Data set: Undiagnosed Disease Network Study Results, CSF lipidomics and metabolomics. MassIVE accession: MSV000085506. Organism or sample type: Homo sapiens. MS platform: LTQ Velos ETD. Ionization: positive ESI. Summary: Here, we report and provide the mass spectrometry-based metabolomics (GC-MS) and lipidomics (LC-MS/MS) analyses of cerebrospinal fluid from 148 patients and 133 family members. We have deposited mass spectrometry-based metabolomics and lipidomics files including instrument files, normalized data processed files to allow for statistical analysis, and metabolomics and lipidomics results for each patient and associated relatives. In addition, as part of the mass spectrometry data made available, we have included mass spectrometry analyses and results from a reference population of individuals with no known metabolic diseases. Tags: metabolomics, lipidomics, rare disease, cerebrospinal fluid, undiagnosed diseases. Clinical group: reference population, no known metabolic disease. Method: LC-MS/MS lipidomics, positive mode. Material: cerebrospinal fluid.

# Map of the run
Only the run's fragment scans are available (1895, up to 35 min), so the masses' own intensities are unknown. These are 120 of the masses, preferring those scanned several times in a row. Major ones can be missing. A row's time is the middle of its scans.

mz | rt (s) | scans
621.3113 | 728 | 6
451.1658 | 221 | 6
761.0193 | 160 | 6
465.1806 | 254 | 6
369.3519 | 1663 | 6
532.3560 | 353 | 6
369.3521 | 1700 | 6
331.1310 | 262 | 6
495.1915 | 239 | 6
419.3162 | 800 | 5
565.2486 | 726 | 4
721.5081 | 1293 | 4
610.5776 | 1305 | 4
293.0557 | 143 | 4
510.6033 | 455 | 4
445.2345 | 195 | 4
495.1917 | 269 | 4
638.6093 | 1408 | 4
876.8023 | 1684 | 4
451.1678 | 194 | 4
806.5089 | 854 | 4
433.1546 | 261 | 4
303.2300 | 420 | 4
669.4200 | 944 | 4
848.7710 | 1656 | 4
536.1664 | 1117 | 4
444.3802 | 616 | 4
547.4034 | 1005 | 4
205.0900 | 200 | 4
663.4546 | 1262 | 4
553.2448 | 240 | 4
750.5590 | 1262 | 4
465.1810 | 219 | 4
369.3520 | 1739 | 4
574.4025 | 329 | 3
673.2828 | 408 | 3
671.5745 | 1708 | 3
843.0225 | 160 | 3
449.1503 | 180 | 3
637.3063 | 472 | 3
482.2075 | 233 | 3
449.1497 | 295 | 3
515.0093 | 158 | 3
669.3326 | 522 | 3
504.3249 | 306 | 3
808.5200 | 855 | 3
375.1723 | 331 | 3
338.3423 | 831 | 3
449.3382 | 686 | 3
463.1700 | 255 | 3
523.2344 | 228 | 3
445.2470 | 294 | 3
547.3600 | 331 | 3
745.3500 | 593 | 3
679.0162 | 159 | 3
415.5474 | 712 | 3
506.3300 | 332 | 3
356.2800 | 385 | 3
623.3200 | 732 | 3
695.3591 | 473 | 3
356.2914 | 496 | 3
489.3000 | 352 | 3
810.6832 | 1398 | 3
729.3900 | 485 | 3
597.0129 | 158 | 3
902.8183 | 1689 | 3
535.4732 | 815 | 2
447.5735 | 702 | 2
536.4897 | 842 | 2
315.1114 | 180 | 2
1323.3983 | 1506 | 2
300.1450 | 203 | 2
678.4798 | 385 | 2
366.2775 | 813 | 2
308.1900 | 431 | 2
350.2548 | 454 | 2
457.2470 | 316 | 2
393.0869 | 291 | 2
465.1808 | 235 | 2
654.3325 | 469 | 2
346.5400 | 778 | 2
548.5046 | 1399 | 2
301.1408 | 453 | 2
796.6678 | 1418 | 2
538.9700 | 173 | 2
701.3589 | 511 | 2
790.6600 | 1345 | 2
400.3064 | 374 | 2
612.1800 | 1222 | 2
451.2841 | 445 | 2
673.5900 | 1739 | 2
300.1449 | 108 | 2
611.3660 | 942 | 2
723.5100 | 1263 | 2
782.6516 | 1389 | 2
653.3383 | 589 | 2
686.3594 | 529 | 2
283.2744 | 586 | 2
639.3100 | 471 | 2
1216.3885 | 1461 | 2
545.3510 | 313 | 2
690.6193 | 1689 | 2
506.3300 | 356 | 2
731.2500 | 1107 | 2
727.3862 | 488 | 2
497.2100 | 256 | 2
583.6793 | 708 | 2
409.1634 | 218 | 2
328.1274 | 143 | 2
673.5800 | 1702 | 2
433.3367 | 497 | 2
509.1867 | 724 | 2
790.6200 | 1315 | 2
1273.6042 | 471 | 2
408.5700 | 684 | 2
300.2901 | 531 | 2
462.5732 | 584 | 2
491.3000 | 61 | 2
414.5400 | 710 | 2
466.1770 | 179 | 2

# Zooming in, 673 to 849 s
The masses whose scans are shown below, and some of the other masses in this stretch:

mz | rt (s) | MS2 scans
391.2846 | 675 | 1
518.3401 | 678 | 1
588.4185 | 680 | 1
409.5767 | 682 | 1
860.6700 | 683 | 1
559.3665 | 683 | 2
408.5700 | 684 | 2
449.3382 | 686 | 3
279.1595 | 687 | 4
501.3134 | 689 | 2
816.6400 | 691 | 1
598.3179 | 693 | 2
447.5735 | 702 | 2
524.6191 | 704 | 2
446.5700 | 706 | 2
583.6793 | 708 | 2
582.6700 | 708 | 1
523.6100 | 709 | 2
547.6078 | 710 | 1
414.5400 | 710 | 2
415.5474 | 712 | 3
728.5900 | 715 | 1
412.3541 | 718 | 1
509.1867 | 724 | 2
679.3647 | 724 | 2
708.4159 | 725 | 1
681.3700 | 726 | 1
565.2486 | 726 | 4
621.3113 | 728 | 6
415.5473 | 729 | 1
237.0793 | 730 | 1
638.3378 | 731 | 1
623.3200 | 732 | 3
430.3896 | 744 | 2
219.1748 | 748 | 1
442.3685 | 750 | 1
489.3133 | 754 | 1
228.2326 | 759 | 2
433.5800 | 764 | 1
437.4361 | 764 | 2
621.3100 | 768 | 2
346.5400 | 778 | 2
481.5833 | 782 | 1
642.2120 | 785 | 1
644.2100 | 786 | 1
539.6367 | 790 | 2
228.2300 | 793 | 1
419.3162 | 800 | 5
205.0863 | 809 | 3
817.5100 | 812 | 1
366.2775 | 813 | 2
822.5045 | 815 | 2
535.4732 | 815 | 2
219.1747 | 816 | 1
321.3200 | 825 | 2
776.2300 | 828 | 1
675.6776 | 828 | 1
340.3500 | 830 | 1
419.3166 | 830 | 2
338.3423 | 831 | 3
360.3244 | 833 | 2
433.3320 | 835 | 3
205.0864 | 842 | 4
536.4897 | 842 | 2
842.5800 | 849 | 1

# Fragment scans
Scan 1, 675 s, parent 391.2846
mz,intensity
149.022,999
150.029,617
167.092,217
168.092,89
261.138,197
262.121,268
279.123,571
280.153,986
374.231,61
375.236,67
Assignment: Ion C24H39O4+, likely [M+H]+ of C24H38O4; structure open. Much of the strong signal is not assigned to this ion.

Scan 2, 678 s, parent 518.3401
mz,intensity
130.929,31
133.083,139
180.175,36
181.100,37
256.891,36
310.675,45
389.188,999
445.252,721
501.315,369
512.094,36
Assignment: Ion formula probably C30H49NO4P+. This ion alone may not settle the call. Estimated probability 0.65.
Peak assignments: 389.188 C22H30O4P+ | 445.252 C26H38O4P+ | 501.315 C30H46O4P+

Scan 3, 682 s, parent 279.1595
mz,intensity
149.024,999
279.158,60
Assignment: Ion C16H23O4+, likely [M+H]+ of C16H22O4; structure open. Estimated probability 0.97. Class: Benzene and substituted derivatives.
Peak assignments: 149.024 C8H5O3+ | 279.158 precursor

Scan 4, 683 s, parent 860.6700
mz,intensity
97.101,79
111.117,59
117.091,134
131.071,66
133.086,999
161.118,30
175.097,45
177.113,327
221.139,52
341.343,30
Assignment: [M+NH4]+ of C44H90O14; a weak lead is CCCCCCCCCCCCCCCCCCOCCOCCOCCOCCOCCOCCOCCOCCOCCOCCOCCOCCOCCO or something close to it. Estimated probability 0.54. Class: Organooxygen compounds.
Peak assignments: 97.101 C7H13+ | 111.117 C8H15+ | 117.091 C6H13O2+ | 131.071 C6H11O3+ | 133.086 C6H13O3+ | 175.097 C8H15O4+ | 177.113 C8H17O4+ | 221.139 C10H21O5+

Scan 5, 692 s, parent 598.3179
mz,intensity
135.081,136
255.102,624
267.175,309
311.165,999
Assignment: Tentative formulas, best first: C37H44NO6+ 0.12.

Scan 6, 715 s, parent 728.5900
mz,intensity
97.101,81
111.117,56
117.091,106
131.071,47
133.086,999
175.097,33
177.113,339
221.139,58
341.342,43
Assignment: [M+NH4]+ of C38H78O11; a weak lead is CCCCCCCCCCCCCCCCCCOCCOCCOCCOCCOCCOCCOCCOCCOCCOCCO or something close to it. Estimated probability 0.62. Class: Organooxygen compounds.
Peak assignments: 97.101 C7H13+ | 111.117 C8H15+ | 117.091 C6H13O2+ | 131.071 C6H11O3+ | 341.342 C22H45O2+

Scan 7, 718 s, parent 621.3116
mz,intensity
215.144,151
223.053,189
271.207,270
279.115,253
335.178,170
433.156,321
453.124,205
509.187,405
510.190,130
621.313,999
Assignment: Ion C33H51O7P2+, likely [M+H]+ of C33H50O7P2; structure open. Estimated probability 0.95. Class: Benzene and substituted derivatives.
Peak assignments: 215.144 C15H19O+ | 271.207 C19H27O+ | 433.156 C19H31O7P2+ | 453.124 C21H27O7P2+ | 509.187 C25H35O7P2+ | 621.313 precursor

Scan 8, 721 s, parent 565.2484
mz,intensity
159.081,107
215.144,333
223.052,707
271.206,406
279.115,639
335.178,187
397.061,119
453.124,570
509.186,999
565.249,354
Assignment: Ion formula probably C29H43O7P2+. Estimated probability 0.58.
Peak assignments: 159.081 C11H11O+ | 215.144 C15H19O+ | 223.052 C11H12O3P+ | 271.206 C19H27O+ | 397.061 C17H19O7P2+ | 453.124 C21H27O7P2+ | 509.186 C25H35O7P2+ | 565.249 precursor

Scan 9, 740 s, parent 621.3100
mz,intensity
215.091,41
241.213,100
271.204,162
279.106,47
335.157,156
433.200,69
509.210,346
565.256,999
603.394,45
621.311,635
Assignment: Ion formula C33H51O7P2+; adduct and structure open. This scan alone may not settle the call. Much of the strong signal is not assigned to this ion.

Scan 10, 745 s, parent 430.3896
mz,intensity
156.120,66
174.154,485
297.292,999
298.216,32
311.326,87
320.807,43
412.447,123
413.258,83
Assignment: Ion formula C25H52NO4+; adduct and structure open. This scan alone may not settle the call.

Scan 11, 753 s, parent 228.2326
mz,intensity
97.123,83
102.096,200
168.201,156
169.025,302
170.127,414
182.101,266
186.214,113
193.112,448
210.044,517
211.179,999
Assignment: Ion formula probably C14H30NO+. This scan alone may not settle the call.

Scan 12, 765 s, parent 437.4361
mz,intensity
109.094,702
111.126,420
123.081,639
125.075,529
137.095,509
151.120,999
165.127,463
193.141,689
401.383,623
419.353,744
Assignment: Ion formula C29H57O2+; adduct and structure open. This scan alone may not settle the call. Much of the strong signal is not assigned to this ion.

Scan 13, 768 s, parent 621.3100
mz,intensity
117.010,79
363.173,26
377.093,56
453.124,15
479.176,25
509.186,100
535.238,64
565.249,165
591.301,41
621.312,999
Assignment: Ion C33H51O7P2+, likely [M+H]+ of C33H50O7P2; structure open. Estimated probability 0.89. Class: Benzene and substituted derivatives. This scan alone may not settle the call.
Peak assignments: 377.093 C15H23O7P2+ | 453.124 C21H27O7P2+ | 479.176 C24H33O6P2+ | 509.186 C25H35O7P2+ | 535.238 C28H41O6P2+ | 565.249 C29H43O7P2+ | 591.301 C32H49O6P2+ | 621.312 precursor
Chance of each structure for C33H50O7P2 [M+H]+: CC(C)(C)c1ccc(OP2OCC3(CO2)COP(=O)(Oc2ccc(C(C)(C)C)cc2C(C)(C)C)OC3)c(C(C)(C)C)c1 (0.29) | CC(C)(C)c1ccc(OP2(=O)OCC3(CO2)COP(=O)(c2ccc(C(C)(C)C)cc2C(C)(C)C)OC3)c(C(C)(C)C)c1 (in silico) (0.03) | something else (0.68)

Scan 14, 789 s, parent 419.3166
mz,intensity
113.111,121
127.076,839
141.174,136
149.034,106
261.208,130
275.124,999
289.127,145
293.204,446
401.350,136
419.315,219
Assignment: Ion formula probably C26H43O4+. This scan alone may not settle the call. Much of the strong signal is not assigned to this ion.

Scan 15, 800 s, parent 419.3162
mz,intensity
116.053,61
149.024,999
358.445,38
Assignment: Ion C26H43O4+, likely [M+H]+ of C26H42O4; structure open. Estimated probability 0.74. Class: Benzene and substituted derivatives.
Peak assignments: 149.024 C8H5O3+

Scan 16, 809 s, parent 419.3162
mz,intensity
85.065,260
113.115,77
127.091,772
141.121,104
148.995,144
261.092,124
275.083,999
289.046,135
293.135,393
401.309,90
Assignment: Ion formula probably C26H43O4+. This scan alone may not settle the call. Much of the strong signal is not assigned to this ion.

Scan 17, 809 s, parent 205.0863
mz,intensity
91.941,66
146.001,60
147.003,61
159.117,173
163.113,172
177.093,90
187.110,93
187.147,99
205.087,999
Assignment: Ion formula probably C12H13O3+. This scan alone may not settle the call.

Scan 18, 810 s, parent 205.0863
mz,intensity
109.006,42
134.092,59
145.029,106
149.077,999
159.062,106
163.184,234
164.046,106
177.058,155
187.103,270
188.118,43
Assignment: Ion formula probably C12H13O3+. This scan alone may not settle the call. Much of the strong signal is not assigned to this ion.

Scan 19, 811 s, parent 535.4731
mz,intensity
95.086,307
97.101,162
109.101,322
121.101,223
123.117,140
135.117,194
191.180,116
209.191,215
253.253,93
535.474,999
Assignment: Ion formula probably C34H63O4+.
Peak assignments: 95.086 C7H11+ | 97.101 C7H13+ | 109.101 C8H13+ | 121.101 C9H13+ | 123.117 C9H15+ | 135.117 C10H15+ | 191.180 C14H23+ | 209.191 C14H25O+ | 253.253 C17H33O+ | 535.474 precursor

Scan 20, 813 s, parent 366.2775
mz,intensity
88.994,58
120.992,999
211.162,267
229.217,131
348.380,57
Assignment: Tentative formulas, best first: C18H41NO4P+ 0.10.

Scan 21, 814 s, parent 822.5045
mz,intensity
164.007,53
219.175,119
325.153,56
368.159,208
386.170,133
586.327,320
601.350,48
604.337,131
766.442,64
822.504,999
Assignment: Ion C48H69N3NaO7+, likely [M+Na]+ of C48H69N3O7; structure open. Estimated probability 0.89.
Peak assignments: 164.007 C4H3N3NaO3+ | 219.175 C15H23O+ | 766.442 C44H61N3NaO7+ | 822.504 precursor
Chance of each structure for C48H69N3O7 [M+Na]+: CC(C)(C)c1cc(Cn2c(=O)n(Cc3cc(C(C)(C)C)c(O)c(C(C)(C)C)c3)c(=O)n(Cc3cc(C(C)(C)C)c(O)c(C(C)(C)CO)c3)c2=O)cc(C(C)(C)C)c1O (in silico) (0.07) | CC(C)(C)c1cc(Cn2c(=O)n(Cc3cc(C(C)(C)C)c(O)c(C(C)(C)C)c3)c(=O)n(C(O)c3cc(C(C)(C)C)c(O)c(C(C)(C)C)c3)c2=O)cc(C(C)(C)C)c1O (in silico) (0.04) | CC(C)(C)c1cc(Cn2c(=O)n(Cc3cc(C(C)(C)C)c(O)c(C(C)(C)C)c3)c(=O)n(Cc3cc(C(C)(C)C)c(O)c(C(C)(C)C)c3O)c2=O)cc(C(C)(C)C)c1O (in silico) (0.04) | something else (0.85)

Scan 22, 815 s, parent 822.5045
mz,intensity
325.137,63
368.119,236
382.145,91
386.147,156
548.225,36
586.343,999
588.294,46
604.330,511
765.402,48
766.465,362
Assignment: Ion C48H69N3NaO7+, likely [M+Na]+ of C48H69N3O7; structure open. This scan alone may not settle the call. Estimated probability 0.83.
Peak assignments: 382.145 C25H20NO3+ | 386.147 C21H21N3NaO3+
Chance of each structure for C48H69N3O7 [M+Na]+: CC(C)(C)c1cc(Cn2c(=O)n(Cc3cc(C(C)(C)C)c(O)c(C(C)(C)C)c3)c(=O)n(Cc3cc(C(C)(C)C)c(O)c(C(C)(C)CO)c3)c2=O)cc(C(C)(C)C)c1O (in silico) (0.05) | CC(C)(C)c1cc(Cn2c(=O)n(Cc3cc(C(C)(C)C)c(O)c(C(C)(C)C)c3)c(=O)n(C(O)c3cc(C(C)(C)C)c(O)c(C(C)(C)C)c3)c2=O)cc(C(C)(C)C)c1O (in silico) (0.03) | CC(C)(C)c1cc(Cn2c(=O)n(Cc3cc(C(C)(C)C)c(O)c(C(C)(C)C)c3)c(=O)n(Cc3cc(C(C)(C)C)c(O)c(C(C)(C)C)c3O)c2=O)cc(C(C)(C)C)c1O (in silico) (0.03) | something else (0.89)

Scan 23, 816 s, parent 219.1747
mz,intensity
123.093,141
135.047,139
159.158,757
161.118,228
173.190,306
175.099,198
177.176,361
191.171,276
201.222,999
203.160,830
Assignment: Unassigned.

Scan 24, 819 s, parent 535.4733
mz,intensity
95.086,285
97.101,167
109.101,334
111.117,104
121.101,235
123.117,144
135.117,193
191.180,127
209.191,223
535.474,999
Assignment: Ion formula probably C34H63O4+.
Peak assignments: 95.086 C7H11+ | 97.101 C7H13+ | 109.101 C8H13+ | 111.117 C8H15+ | 121.101 C9H13+ | 123.117 C9H15+ | 135.117 C10H15+ | 191.180 C14H23+ | 209.191 C14H25O+ | 535.474 precursor

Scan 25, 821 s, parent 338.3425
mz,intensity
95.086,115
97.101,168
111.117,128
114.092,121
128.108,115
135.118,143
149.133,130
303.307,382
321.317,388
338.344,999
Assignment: C22H43NO, seen as [M+H]+: FA 22:1 amide. Double-bond position and branching are not determined. (fatty acid amide).
Peak assignments: 97.101 C7H13+ | 111.117 C8H15+ | 114.092 C6H12NO+ | 128.108 C7H14NO+ | 135.118 C10H15+ | 149.133 C11H17+ | 303.307 C22H39+ | 321.317 C22H41O+ | 338.344 precursor

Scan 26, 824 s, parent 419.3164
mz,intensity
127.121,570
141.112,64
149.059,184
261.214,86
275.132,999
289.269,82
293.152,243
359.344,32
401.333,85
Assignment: Ion formula C26H43O4+; adduct and structure open. This scan alone may not settle the call. Much of the strong signal is not assigned to this ion.

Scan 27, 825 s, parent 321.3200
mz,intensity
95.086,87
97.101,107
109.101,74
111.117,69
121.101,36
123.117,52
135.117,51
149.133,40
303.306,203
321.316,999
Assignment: Fragments with one fitting formula: 121.101 C9H13+, 111.117 C8H15+, 109.101 C8H13+, 97.101 C7H13+, 95.086 C7H11+.

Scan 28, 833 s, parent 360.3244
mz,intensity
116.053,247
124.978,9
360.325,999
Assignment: This mass peaks at the same time as that of scan 25, and together they fit one molecule, C22H43NO, as [M+H]+ there and [M+Na]+ here. So this ion is probably C22H43NNaO+.

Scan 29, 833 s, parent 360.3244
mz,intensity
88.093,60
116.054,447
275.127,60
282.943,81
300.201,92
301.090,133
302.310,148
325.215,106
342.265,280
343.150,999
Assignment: This mass peaks at the same time as that of scan 25, and together they fit one molecule, C22H43NO, as [M+H]+ there and [M+Na]+ here. The ion is then C22H43NNaO+.

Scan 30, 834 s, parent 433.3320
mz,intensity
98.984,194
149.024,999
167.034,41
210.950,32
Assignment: Ion formula probably C27H45O4+. Estimated probability 0.58.
Peak assignments: 149.024 C8H5O3+ | 167.034 C8H7O4+
Chance of each structure for C27H44O4 [M+H]+: 2-O-decyl 1-O-nonyl benzene-1,2-dicarboxylate, CCCCCCCCCCOC(=O)c1ccccc1C(=O)OCCCCCCCCC (0.16) | something else (0.84)

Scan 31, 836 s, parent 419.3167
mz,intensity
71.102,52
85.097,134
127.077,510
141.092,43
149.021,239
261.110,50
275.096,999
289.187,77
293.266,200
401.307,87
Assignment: Ion formula probably C26H43O4+. This scan alone may not settle the call. Much of the strong signal is not assigned to this ion.

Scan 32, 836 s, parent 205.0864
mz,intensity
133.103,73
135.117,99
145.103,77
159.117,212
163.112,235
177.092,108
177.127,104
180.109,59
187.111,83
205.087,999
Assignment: Ion formula C12H13O3+; adduct and structure open. This scan alone may not settle the call.

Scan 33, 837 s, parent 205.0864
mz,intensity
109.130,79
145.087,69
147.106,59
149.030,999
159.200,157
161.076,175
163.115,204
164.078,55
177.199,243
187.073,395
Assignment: Ion formula C12H13O3+; adduct and structure open. This scan alone may not settle the call. Much of the strong signal is not assigned to this ion.

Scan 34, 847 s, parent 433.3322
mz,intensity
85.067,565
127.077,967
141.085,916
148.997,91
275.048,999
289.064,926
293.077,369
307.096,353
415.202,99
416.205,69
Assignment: Ion formula probably C27H45O4+. This scan alone may not settle the call. Much of the strong signal is not assigned to this ion.

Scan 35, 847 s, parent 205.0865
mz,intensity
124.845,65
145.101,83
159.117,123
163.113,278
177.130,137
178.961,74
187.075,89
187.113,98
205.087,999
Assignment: Ion formula probably C12H13O3+. This scan alone may not settle the call.

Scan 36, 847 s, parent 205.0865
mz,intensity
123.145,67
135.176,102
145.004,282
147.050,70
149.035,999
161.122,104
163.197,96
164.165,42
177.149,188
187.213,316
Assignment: Ion formula C12H13O3+; adduct and structure open. This scan alone may not settle the call. Much of the strong signal is not assigned to this ion.

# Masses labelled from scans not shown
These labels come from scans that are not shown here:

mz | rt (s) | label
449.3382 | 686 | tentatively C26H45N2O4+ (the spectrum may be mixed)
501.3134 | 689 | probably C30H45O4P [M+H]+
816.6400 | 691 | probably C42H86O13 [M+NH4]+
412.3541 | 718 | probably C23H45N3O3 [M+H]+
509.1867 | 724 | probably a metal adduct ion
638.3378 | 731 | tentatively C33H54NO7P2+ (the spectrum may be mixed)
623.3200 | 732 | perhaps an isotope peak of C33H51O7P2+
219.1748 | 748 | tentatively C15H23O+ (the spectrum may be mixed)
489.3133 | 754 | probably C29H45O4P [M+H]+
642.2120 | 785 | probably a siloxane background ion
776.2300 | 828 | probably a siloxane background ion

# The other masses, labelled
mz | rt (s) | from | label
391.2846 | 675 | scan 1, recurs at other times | probably C24H38O4 [M+H]+ (the spectrum may be mixed) (perhaps background, or a peak's tail)
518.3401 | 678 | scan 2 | tentatively C30H49NO4P+
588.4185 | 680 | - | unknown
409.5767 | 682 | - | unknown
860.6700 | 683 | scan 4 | tentatively CCCCCCCCCCCCCCCCCCOCCOCCOCCOCCOCCOCCOCCOCCOCCOCCOCCOCCOCCO or an isomer, C44H90O14 [M+NH4]+, usually a lab contaminant
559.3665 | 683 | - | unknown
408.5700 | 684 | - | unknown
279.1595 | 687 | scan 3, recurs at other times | probably C16H22O4 [M+H]+ (perhaps background, or a peak's tail)
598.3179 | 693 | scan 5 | unknown
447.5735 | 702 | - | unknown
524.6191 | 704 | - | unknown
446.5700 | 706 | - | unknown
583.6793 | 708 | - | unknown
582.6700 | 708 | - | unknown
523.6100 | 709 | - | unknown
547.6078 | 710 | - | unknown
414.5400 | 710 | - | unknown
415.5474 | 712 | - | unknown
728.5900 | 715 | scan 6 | tentatively CCCCCCCCCCCCCCCCCCOCCOCCOCCOCCOCCOCCOCCOCCOCCOCCO or an isomer, C38H78O11 [M+NH4]+, usually a lab contaminant
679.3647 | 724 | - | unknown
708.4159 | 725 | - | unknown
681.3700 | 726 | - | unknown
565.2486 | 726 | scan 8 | tentatively C29H43O7P2+
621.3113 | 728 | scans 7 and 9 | probably C33H50O7P2 [M+H]+
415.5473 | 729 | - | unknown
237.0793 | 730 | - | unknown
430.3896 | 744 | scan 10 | probably C25H52NO4+
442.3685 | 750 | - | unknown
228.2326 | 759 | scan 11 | tentatively C14H30NO+
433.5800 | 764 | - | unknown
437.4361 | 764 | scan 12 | probably C29H57O2+ (the spectrum may be mixed)
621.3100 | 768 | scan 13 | probably C33H50O7P2 [M+H]+
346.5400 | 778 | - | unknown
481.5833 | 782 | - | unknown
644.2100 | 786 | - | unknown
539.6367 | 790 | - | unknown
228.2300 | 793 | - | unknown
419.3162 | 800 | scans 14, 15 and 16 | probably C26H42O4 [M+H]+
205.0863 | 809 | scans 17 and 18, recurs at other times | tentatively C12H13O3+ (perhaps background, or a peak's tail)
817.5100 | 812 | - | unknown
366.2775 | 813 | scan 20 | unknown
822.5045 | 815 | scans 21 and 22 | probably C48H69N3O7 [M+Na]+
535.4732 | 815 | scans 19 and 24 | tentatively C34H63O4+
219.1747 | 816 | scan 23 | unknown
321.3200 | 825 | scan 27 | unknown
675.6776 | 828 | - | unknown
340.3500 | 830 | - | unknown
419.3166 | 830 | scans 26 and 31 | probably C26H43O4+ (the spectrum may be mixed)
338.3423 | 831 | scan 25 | putatively FA 22:1 amide, C22H43NO [M+H]+, usually a lab contaminant
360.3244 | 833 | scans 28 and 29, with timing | probably [M+Na]+ of the molecule that gives 338.3423 (putatively FA 22:1 amide), usually a lab contaminant
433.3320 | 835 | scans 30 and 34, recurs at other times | tentatively C27H45O4+ (perhaps background, or a peak's tail)
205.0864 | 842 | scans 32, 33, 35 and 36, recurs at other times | probably C12H13O3+ (perhaps background, or a peak's tail)
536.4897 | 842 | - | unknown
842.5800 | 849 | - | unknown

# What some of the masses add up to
- At 831 s, 2 masses probably come from one molecule, putatively FA 22:1 amide (C22H43NO), usually a lab contaminant: 338.3423 [M+H]+ and 360.3244 [M+Na]+.